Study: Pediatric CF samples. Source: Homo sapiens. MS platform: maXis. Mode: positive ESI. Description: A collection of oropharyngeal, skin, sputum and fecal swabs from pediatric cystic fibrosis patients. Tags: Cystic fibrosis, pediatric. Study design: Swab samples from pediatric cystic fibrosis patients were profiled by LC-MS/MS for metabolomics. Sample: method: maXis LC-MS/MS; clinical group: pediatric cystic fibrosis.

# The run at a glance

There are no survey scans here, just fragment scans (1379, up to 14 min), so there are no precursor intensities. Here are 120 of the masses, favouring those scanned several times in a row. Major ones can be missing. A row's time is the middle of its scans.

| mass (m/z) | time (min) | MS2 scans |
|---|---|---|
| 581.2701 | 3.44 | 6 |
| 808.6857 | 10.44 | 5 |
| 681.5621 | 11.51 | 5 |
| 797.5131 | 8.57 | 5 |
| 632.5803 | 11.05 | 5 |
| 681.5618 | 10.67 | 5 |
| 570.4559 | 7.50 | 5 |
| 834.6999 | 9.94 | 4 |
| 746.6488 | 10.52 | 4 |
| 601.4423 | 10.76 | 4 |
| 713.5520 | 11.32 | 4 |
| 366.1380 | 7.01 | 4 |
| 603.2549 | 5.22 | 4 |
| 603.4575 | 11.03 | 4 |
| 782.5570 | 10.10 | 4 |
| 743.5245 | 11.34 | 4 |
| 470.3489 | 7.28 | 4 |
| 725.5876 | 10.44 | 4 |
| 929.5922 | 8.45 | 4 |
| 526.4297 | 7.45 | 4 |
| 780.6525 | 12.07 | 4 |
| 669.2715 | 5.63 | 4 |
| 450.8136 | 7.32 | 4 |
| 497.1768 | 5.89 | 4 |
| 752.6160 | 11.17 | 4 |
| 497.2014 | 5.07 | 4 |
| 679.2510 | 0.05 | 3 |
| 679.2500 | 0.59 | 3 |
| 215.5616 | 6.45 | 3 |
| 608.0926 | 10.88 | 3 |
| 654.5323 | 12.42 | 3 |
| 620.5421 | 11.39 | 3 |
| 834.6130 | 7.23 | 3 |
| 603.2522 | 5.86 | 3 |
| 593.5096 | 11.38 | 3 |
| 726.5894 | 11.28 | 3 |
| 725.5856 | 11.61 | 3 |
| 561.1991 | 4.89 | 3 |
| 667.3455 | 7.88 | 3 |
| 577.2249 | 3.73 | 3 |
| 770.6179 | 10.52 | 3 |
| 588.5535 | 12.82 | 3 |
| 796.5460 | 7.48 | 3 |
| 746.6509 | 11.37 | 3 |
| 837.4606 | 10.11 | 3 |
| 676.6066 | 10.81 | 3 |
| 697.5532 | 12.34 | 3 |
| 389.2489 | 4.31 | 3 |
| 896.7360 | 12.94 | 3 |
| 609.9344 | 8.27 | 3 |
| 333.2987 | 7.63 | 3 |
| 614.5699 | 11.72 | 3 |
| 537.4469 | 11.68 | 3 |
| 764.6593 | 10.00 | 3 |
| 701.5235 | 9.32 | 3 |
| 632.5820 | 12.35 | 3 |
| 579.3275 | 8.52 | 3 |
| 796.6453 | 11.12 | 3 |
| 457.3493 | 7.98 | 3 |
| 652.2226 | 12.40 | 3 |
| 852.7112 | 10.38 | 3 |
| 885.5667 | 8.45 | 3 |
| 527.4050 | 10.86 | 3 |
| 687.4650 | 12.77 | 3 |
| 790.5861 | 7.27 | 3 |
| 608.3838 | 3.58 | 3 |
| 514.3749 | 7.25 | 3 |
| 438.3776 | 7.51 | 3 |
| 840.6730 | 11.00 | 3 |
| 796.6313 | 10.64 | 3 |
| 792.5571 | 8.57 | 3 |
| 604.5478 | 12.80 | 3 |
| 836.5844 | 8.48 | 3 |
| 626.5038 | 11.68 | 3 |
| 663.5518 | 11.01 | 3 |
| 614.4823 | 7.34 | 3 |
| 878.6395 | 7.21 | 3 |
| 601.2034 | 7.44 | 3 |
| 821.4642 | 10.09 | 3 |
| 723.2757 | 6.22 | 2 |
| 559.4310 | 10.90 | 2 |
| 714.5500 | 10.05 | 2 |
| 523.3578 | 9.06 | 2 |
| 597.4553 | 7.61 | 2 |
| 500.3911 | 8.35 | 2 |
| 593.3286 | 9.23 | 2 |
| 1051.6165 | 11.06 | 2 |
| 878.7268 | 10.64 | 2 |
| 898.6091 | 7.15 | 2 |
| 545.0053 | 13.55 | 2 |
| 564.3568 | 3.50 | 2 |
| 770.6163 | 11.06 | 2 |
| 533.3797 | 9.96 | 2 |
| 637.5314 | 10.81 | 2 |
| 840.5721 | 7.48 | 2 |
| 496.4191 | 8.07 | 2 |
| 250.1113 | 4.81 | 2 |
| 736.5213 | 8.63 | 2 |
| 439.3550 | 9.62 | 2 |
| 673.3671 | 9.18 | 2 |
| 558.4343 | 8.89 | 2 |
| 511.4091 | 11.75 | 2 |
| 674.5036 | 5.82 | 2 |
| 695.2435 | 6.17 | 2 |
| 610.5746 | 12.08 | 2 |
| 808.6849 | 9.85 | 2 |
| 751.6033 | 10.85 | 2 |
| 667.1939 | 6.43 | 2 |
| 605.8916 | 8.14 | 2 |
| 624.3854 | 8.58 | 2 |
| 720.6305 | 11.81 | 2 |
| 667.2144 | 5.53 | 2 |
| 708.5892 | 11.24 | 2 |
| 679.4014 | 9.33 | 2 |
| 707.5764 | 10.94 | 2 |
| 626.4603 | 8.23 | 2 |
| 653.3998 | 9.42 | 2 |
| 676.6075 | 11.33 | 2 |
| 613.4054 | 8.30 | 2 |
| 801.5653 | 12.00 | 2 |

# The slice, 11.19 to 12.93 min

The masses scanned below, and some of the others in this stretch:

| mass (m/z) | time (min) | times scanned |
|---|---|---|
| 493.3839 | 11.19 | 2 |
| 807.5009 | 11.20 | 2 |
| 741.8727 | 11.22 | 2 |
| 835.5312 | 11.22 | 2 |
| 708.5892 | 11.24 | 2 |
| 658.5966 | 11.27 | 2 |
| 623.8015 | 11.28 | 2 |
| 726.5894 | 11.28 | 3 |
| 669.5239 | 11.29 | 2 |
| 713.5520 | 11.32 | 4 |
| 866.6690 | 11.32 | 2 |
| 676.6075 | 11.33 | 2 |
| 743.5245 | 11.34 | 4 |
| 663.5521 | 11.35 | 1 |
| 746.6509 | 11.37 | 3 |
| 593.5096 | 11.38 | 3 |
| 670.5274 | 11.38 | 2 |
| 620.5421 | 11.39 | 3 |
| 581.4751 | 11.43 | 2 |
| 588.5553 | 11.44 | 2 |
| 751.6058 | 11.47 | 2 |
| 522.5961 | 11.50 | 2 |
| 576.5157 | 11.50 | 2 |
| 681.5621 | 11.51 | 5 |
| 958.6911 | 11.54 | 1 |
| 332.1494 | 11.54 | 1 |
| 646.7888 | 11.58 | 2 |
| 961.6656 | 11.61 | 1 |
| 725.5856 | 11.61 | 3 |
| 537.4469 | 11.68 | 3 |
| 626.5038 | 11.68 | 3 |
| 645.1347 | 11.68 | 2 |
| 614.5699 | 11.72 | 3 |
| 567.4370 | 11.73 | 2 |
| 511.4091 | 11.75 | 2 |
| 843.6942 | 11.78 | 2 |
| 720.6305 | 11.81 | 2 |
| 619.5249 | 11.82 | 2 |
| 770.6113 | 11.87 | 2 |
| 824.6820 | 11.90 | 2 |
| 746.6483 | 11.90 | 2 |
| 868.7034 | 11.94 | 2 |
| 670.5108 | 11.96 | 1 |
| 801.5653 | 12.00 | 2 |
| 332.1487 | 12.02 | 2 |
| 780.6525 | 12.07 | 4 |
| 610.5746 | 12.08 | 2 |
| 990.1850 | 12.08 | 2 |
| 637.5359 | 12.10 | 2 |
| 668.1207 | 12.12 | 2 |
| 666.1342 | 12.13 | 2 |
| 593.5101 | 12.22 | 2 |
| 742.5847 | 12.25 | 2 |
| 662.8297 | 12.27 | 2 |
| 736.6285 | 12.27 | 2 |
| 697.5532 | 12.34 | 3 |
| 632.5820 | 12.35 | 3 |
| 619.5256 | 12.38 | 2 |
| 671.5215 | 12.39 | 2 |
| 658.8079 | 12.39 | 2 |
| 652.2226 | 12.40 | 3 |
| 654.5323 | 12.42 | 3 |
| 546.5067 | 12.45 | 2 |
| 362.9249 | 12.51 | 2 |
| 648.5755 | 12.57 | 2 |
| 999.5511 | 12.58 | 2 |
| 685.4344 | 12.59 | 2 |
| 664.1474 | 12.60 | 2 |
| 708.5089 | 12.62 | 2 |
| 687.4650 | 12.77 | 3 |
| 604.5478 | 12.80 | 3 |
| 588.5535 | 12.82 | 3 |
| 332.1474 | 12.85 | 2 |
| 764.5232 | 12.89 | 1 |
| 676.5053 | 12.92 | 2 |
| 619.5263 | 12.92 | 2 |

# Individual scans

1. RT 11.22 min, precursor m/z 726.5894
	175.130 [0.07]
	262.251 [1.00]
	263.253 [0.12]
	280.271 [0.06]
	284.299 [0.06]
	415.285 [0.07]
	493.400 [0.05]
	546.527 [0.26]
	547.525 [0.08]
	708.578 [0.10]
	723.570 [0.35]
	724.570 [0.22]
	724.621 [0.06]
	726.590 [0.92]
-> Ion C42H80NO8+, likely [M+H]+ of C42H79NO8; structure open. Likely class: Sphingolipids. This scan alone may not settle the call.
Assigned peaks: m/z 262.251 C18H32N+ | m/z 547.525 C40H67+ | m/z 708.578 C42H78NO7+ (loss of H2O) | m/z 726.590 C42H80NO8+ precursor

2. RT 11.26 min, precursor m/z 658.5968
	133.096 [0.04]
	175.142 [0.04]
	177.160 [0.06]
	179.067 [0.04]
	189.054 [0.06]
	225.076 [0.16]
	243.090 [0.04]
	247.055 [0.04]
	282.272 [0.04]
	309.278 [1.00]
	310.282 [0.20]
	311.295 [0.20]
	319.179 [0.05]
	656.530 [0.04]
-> Tentative formulas, best first: C39H80NO6+, score 0.17.

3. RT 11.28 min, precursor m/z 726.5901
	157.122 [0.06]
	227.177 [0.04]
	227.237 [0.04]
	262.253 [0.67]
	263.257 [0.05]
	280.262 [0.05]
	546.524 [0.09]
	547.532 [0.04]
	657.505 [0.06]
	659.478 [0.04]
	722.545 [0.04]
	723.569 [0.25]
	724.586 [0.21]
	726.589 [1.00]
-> Ion C42H80NO8+, likely [M+H]+ of C42H79NO8; structure open. Likely class: Sphingolipids. This scan alone may not settle the call.
Assigned peaks: m/z 157.122 C9H17O2+ | m/z 227.237 C15H31O+ | m/z 262.253 C18H32N+ | m/z 280.262 C18H34NO+ | m/z 546.524 C36H68NO2+ | m/z 726.589 C42H80NO8+ precursor

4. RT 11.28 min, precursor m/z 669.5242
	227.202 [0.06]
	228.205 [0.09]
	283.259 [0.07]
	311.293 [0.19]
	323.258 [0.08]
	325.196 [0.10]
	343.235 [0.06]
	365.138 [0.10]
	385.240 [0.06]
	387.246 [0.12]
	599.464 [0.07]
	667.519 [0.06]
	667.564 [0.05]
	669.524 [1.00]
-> No annotation.

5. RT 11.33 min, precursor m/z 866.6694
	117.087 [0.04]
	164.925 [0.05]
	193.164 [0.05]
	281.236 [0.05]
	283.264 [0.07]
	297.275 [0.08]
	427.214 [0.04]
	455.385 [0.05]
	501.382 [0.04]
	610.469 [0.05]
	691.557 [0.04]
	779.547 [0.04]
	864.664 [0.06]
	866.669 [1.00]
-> Tentative composition C48H93NNaO10+. Another ion of the same compound would help confirm this.

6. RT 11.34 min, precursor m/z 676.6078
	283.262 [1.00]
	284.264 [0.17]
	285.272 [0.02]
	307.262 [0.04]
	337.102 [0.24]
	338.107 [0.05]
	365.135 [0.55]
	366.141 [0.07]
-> [M+NH4]+ of C39H78O7; probably CCCCCCCCCCCCCCCC(=O)OCCOCCOCCOCCOCCOCCCCCCCCCCCCC or a near isomer.
Assigned peaks: m/z 283.262 C18H35O2+ | m/z 307.262 C20H35O2+

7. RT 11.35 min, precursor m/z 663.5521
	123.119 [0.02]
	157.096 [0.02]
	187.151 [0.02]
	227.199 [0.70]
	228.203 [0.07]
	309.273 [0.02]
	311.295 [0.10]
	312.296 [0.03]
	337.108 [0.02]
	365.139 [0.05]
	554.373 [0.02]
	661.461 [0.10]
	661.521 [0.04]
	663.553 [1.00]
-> Tentative composition C41H75O6+. This scan alone may not settle the call.
Assigned peaks: m/z 227.199 C14H27O2+ | m/z 311.295 C20H39O2+ | m/z 663.553 C41H75O6+ precursor

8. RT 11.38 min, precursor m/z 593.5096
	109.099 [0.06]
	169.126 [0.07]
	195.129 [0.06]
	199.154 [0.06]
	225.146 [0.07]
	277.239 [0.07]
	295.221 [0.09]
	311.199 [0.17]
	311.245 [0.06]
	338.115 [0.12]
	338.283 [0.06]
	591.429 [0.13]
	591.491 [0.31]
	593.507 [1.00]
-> Tentative composition C35H70NaO5+. Another ion of the same compound would help confirm this.

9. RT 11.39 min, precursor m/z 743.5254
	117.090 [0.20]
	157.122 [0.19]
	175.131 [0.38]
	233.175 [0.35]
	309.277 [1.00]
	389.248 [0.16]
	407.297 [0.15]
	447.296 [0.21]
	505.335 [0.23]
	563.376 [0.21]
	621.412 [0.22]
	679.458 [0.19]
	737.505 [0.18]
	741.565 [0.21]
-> By mass alone: 157.122 C9H17O2+.

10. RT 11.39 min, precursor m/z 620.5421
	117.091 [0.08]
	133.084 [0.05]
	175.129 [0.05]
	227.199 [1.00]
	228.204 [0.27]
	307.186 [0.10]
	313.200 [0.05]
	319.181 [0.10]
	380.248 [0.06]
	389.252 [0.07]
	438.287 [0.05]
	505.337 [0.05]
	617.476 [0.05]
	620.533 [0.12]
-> Tentatively CCCCCCCCCCCCCOCCOCCOCCOCCOCCOC(=O)CCCCCCCCCCC or a related isomer (C35H70O7, [M+NH4]+). This scan alone may not settle the call.
Assigned peaks: m/z 117.091 C6H13O2+ | m/z 227.199 C14H27O2+ | m/z 313.200 C17H29O5+

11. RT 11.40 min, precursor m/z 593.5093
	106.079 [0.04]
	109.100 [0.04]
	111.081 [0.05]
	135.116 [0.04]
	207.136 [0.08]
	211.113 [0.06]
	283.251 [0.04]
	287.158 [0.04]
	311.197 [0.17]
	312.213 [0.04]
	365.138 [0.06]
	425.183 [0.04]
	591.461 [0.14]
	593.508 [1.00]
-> Tentative composition C35H70NaO5+. Another ion of the same compound would help confirm this.

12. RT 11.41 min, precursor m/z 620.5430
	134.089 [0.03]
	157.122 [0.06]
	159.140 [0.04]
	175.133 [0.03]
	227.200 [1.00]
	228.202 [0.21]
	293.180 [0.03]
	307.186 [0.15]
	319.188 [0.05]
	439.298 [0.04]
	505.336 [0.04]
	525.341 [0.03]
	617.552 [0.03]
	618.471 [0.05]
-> Tentatively CCCCCCCCCCCCCOCCOCCOCCOCCOCCOC(=O)CCCCCCCCCCC or a related isomer (C35H70O7, [M+NH4]+).
Assigned peaks: m/z 157.122 C9H17O2+ | m/z 227.200 C14H27O2+

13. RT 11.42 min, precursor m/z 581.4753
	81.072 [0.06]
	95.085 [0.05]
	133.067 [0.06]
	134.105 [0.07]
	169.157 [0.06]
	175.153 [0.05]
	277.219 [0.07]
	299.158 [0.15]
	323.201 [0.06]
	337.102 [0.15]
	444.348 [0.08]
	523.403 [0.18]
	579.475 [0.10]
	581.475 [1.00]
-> Tentative composition C33H66NaO6+. Another ion of the same compound would help confirm this.

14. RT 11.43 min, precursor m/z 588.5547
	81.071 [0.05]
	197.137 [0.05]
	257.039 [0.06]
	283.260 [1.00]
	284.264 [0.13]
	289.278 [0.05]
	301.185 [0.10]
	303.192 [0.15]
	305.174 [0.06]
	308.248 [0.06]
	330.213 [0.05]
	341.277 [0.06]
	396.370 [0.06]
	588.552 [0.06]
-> Tentative composition C35H74NO5+. This scan alone may not settle the call. Much of the strong signal is not assigned to this ion.

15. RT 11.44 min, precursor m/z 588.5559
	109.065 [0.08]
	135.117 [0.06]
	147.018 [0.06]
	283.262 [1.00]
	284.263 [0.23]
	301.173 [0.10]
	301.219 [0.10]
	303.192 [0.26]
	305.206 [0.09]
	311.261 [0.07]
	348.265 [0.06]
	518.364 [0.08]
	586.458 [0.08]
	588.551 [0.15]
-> Ion C35H74NO5+, likely [M+NH4]+ of C35H70O5; structure open. This scan alone may not settle the call.
Ranked candidates for C35H70O5 [M+NH4]+: 2-[2-(2-tridecoxyethoxy)ethoxy]ethyl hexadecanoate, CCCCCCCCCCCCCCCC(=O)OCCOCCOCCOCCCCCCCCCCCCC 0.42 | none of these 0.58
Assigned peaks: m/z 109.065 C7H9O+ | m/z 135.117 C10H15+ | m/z 283.262 C18H35O2+ | m/z 588.551 C35H74NO5+ precursor

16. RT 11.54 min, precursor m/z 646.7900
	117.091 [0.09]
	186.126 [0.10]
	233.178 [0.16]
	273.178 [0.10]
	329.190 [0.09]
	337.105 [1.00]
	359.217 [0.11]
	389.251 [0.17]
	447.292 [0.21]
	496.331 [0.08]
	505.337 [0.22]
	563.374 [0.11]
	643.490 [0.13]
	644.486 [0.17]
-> By mass alone: 117.091 C6H13O2+.

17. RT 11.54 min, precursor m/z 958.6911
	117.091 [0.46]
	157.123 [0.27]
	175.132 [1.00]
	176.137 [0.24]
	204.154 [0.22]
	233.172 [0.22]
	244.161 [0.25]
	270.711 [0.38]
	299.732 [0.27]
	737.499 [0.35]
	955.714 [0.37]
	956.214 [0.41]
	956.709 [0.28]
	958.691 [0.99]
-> By mass alone: 117.091 C6H13O2+.

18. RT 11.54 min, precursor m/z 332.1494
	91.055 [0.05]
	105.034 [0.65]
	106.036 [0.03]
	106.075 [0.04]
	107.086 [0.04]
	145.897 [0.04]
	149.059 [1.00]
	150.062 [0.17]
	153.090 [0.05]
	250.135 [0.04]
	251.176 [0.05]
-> Diethylene glycol dibenzoate, O=C(OCCOCCOC(=O)c1ccccc1)c1ccccc1; C18H18O5, [M+NH4]+. No standard was run. Likely class: Benzene and substituted derivatives.
Ranked candidates for C18H18O5 [M+NH4]+: Diethylene glycol dibenzoate, O=C(OCCOCCOC(=O)c1ccccc1)c1ccccc1 0.95 | none of these 0.05
Assigned peaks: m/z 105.034 C7H5O+ benzoyl | m/z 149.059 C9H9O2+ (piece *CCOC(=O)c1ccccc1) | m/z 153.090 C9H13O2+

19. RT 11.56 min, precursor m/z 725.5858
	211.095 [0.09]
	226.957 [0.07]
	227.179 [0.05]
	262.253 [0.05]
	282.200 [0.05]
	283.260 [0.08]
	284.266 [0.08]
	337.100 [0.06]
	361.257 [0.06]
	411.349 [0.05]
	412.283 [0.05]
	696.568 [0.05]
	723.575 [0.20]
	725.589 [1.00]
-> Tentative composition C41H82NaO8+. Another ion of the same compound would help confirm this.

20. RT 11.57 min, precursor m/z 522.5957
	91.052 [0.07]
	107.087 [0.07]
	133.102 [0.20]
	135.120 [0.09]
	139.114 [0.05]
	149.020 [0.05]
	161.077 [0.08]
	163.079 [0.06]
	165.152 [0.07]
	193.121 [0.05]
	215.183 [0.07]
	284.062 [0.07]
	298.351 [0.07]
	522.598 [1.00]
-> Tentative composition C36H76N+.

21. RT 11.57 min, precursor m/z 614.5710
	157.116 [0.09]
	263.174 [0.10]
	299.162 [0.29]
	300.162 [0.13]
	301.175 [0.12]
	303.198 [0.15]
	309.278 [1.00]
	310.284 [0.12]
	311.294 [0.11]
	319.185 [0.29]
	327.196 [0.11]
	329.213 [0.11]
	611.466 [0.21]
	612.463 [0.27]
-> Tentative composition C37H76NO5+.

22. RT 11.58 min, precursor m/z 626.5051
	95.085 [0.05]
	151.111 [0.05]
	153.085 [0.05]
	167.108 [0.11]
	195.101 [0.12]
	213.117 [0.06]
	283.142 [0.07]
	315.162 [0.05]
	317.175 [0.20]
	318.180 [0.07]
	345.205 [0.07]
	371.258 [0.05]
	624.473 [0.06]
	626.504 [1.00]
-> By mass alone: 95.085 C7H11+.

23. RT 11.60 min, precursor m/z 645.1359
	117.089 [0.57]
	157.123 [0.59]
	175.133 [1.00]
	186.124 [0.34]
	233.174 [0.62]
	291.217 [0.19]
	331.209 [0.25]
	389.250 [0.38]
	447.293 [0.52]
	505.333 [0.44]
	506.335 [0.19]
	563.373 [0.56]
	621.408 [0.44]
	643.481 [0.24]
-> Unassigned.

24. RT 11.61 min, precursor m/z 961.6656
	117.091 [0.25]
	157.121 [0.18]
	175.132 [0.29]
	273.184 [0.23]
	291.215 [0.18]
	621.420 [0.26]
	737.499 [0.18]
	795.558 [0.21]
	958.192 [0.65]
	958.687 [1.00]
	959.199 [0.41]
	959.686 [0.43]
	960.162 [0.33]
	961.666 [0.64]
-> By mass alone: 117.091 C6H13O2+.

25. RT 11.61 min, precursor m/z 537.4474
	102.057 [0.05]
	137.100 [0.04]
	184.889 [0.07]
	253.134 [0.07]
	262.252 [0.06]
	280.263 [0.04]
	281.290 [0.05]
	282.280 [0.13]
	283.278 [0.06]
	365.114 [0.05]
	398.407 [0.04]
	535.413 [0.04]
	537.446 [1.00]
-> Composition C31H62NaO5+; not identified further. Another ion of the same compound would help confirm this.

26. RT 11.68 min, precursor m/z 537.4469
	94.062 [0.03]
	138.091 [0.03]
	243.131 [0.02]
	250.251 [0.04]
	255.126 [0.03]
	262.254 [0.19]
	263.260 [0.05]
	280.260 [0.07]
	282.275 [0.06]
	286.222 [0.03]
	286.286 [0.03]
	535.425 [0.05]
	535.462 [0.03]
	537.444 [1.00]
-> Tentative composition C31H62NaO5+. Another ion of the same compound would help confirm this.

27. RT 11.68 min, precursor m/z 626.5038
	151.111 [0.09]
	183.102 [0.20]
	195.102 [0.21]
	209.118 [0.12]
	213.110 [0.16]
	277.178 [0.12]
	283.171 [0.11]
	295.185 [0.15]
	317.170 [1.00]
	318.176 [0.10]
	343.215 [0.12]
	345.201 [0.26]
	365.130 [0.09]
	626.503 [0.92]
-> No confident match or formula.

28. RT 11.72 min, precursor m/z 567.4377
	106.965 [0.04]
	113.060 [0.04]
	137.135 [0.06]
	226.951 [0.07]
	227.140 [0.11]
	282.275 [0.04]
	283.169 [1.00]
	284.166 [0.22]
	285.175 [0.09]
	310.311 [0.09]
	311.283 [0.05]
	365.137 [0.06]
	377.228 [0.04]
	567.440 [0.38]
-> Tentative composition C37H59O4+. This scan alone may not settle the call.
Ranked candidates for C37H60O5 [M+H-H2O]+: Hericene C, CCCCCCCCCCCCCCCCCC(=O)OCc1cc(OC)c(CC=C(C)CCC=C(C)C)c(O)c1C=O 0.15 | none of these 0.85
Assigned peaks: m/z 283.169 C19H23O2+ | m/z 567.440 C37H59O4+ precursor

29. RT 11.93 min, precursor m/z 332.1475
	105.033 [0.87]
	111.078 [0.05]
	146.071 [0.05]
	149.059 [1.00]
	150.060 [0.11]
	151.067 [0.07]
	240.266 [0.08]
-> Diethylene glycol dibenzoate, O=C(OCCOCCOC(=O)c1ccccc1)c1ccccc1; C18H18O5, [M+NH4]+. No standard was run. Likely class: Benzene and substituted derivatives.
Ranked candidates for C18H18O5 [M+NH4]+: Diethylene glycol dibenzoate, O=C(OCCOCCOC(=O)c1ccccc1)c1ccccc1 0.95 | none of these 0.05
Assigned peaks: m/z 105.033 C7H5O+ benzoyl | m/z 149.059 C9H9O2+ (piece *CCOC(=O)c1ccccc1)

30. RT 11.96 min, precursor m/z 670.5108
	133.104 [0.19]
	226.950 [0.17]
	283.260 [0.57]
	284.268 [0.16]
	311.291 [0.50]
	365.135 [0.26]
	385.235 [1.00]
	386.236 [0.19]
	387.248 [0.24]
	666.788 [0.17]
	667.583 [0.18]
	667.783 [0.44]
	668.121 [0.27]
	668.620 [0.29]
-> Tentative composition C42H69O6+. What was isolated is the M+1 isotope of that ion.

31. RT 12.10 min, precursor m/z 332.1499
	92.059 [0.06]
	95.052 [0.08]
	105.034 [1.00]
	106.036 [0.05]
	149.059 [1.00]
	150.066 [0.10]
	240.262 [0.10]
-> Diethylene glycol dibenzoate, O=C(OCCOCCOC(=O)c1ccccc1)c1ccccc1; C18H18O5, [M+NH4]+. No standard was run. Likely class: Benzene and substituted derivatives.
Ranked candidates for C18H18O5 [M+NH4]+: Diethylene glycol dibenzoate, O=C(OCCOCCOC(=O)c1ccccc1)c1ccccc1 0.94 | none of these 0.06
Assigned peaks: m/z 105.034 C7H5O+ benzoyl | m/z 149.059 C9H9O2+ (piece *CCOC(=O)c1ccccc1)

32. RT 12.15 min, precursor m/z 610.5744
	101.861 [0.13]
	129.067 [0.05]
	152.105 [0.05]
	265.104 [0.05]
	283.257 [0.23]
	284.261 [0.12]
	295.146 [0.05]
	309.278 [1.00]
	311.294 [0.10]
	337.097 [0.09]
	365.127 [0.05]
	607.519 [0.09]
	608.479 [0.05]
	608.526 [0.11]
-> Composition C38H76NO4+; not identified further. Likely class: Fatty Acyls.
Assigned peaks: m/z 309.278 C20H37O2+ | m/z 311.294 C20H39O2+

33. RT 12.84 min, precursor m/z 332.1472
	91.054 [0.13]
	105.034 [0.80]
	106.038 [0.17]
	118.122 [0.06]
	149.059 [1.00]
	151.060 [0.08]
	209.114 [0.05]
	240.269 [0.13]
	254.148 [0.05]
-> Diethylene glycol dibenzoate, O=C(OCCOCCOC(=O)c1ccccc1)c1ccccc1; C18H18O5, [M+NH4]+. No standard was run. Likely class: Benzene and substituted derivatives.
Ranked candidates for C18H18O5 [M+NH4]+: Diethylene glycol dibenzoate, O=C(OCCOCCOC(=O)c1ccccc1)c1ccccc1 0.91 | none of these 0.09
Assigned peaks: m/z 91.054 C7H7+ | m/z 105.034 C7H5O+ benzoyl | m/z 149.059 C9H9O2+ (piece *CCOC(=O)c1ccccc1)

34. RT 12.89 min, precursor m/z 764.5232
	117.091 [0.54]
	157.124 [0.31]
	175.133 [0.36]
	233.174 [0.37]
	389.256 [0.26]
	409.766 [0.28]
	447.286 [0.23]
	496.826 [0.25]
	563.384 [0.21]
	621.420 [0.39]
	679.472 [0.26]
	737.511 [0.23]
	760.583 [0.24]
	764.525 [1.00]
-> Losses from the precursor: HCN to 737.511. By mass alone: 117.091 C6H13O2+.

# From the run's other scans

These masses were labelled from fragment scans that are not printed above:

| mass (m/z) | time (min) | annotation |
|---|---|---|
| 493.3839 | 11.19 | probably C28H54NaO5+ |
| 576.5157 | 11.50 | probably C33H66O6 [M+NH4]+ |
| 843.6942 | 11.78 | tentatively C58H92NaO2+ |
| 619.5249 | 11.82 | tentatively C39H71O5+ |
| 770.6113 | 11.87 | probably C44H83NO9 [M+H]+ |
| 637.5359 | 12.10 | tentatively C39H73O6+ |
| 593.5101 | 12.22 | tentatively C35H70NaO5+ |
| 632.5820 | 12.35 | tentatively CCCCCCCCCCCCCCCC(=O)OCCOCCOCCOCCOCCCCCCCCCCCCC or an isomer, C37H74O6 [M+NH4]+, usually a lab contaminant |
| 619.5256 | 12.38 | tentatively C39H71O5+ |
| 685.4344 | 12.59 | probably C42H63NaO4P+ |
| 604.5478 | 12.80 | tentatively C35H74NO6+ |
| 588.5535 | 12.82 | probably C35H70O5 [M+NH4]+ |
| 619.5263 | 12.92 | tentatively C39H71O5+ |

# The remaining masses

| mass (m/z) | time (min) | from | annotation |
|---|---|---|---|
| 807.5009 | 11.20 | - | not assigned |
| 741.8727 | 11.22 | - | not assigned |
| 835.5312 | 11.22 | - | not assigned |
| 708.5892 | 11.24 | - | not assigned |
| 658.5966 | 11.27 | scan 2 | not assigned |
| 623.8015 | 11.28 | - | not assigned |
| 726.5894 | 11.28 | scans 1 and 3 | probably C42H79NO8 [M+H]+ |
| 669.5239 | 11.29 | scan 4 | not assigned |
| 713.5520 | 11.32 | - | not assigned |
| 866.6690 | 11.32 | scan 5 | tentatively C48H93NNaO10+ |
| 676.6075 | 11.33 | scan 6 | likely CCCCCCCCCCCCCCCC(=O)OCCOCCOCCOCCOCCOCCCCCCCCCCCCC or an isomer, C39H78O7 [M+NH4]+, usually a lab contaminant |
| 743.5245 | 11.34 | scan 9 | not assigned |
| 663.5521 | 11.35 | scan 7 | tentatively C41H75O6+ |
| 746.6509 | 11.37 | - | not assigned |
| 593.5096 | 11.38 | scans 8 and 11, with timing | probably [M+Na]+ of the molecule that gives 588.5553 (C35H70O5), in a PEG-type series, so probably a contaminant |
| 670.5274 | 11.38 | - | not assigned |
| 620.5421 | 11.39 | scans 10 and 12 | tentatively CCCCCCCCCCCCCOCCOCCOCCOCCOCCOC(=O)CCCCCCCCCCC or an isomer, C35H70O7 [M+NH4]+, usually a lab contaminant |
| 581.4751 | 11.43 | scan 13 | tentatively C33H66NaO6+ |
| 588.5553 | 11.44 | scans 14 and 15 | probably C35H70O5 [M+NH4]+, in a PEG-type series, so probably a contaminant |
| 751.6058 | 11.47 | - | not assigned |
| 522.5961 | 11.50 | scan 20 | tentatively C36H76N+ |
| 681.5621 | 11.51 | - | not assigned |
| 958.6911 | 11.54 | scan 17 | not assigned |
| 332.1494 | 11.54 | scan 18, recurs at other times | Diethylene glycol dibenzoate, C18H18O5 [M+NH4]+, usually a lab contaminant (perhaps background, or a peak's tail) |
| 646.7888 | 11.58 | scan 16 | not assigned |
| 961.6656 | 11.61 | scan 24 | not assigned |
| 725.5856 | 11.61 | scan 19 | tentatively C41H82NaO8+ |
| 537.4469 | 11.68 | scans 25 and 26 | probably C31H62NaO5+ |
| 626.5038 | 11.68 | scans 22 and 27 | not assigned |
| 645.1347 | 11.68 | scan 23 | not assigned |
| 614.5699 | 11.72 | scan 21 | tentatively C37H76NO5+ |
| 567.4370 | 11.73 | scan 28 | tentatively C37H59O4+ |
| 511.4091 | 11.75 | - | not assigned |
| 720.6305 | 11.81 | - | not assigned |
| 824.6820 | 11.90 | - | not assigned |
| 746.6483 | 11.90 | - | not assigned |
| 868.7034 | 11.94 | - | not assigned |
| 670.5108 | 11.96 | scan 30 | perhaps an isotope peak of C42H69O6+ |
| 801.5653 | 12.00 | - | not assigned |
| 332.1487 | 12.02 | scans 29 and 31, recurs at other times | Diethylene glycol dibenzoate, C18H18O5 [M+NH4]+, usually a lab contaminant (perhaps background, or a peak's tail) |
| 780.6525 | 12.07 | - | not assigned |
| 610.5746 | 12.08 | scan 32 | C38H76NO4+ |
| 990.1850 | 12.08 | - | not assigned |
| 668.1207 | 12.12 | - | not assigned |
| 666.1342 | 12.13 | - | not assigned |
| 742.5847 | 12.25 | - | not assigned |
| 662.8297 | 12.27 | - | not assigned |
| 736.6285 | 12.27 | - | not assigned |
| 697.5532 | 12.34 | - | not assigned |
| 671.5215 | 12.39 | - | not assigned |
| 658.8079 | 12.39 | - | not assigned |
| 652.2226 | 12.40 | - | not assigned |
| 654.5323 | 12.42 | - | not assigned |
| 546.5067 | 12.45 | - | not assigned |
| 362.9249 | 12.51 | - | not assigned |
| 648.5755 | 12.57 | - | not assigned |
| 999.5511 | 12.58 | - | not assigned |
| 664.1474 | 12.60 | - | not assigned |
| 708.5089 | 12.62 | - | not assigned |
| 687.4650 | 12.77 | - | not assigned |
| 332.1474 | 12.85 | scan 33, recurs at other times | Diethylene glycol dibenzoate, C18H18O5 [M+NH4]+, usually a lab contaminant (perhaps background, or a peak's tail) |
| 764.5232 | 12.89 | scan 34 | not assigned |
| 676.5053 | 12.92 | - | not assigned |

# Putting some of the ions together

- At 11.44 min, 2 masses probably come from one molecule, C35H70O5, in a PEG-type series, so probably a contaminant: 588.5553 [M+NH4]+ and 593.5096 [M+Na]+.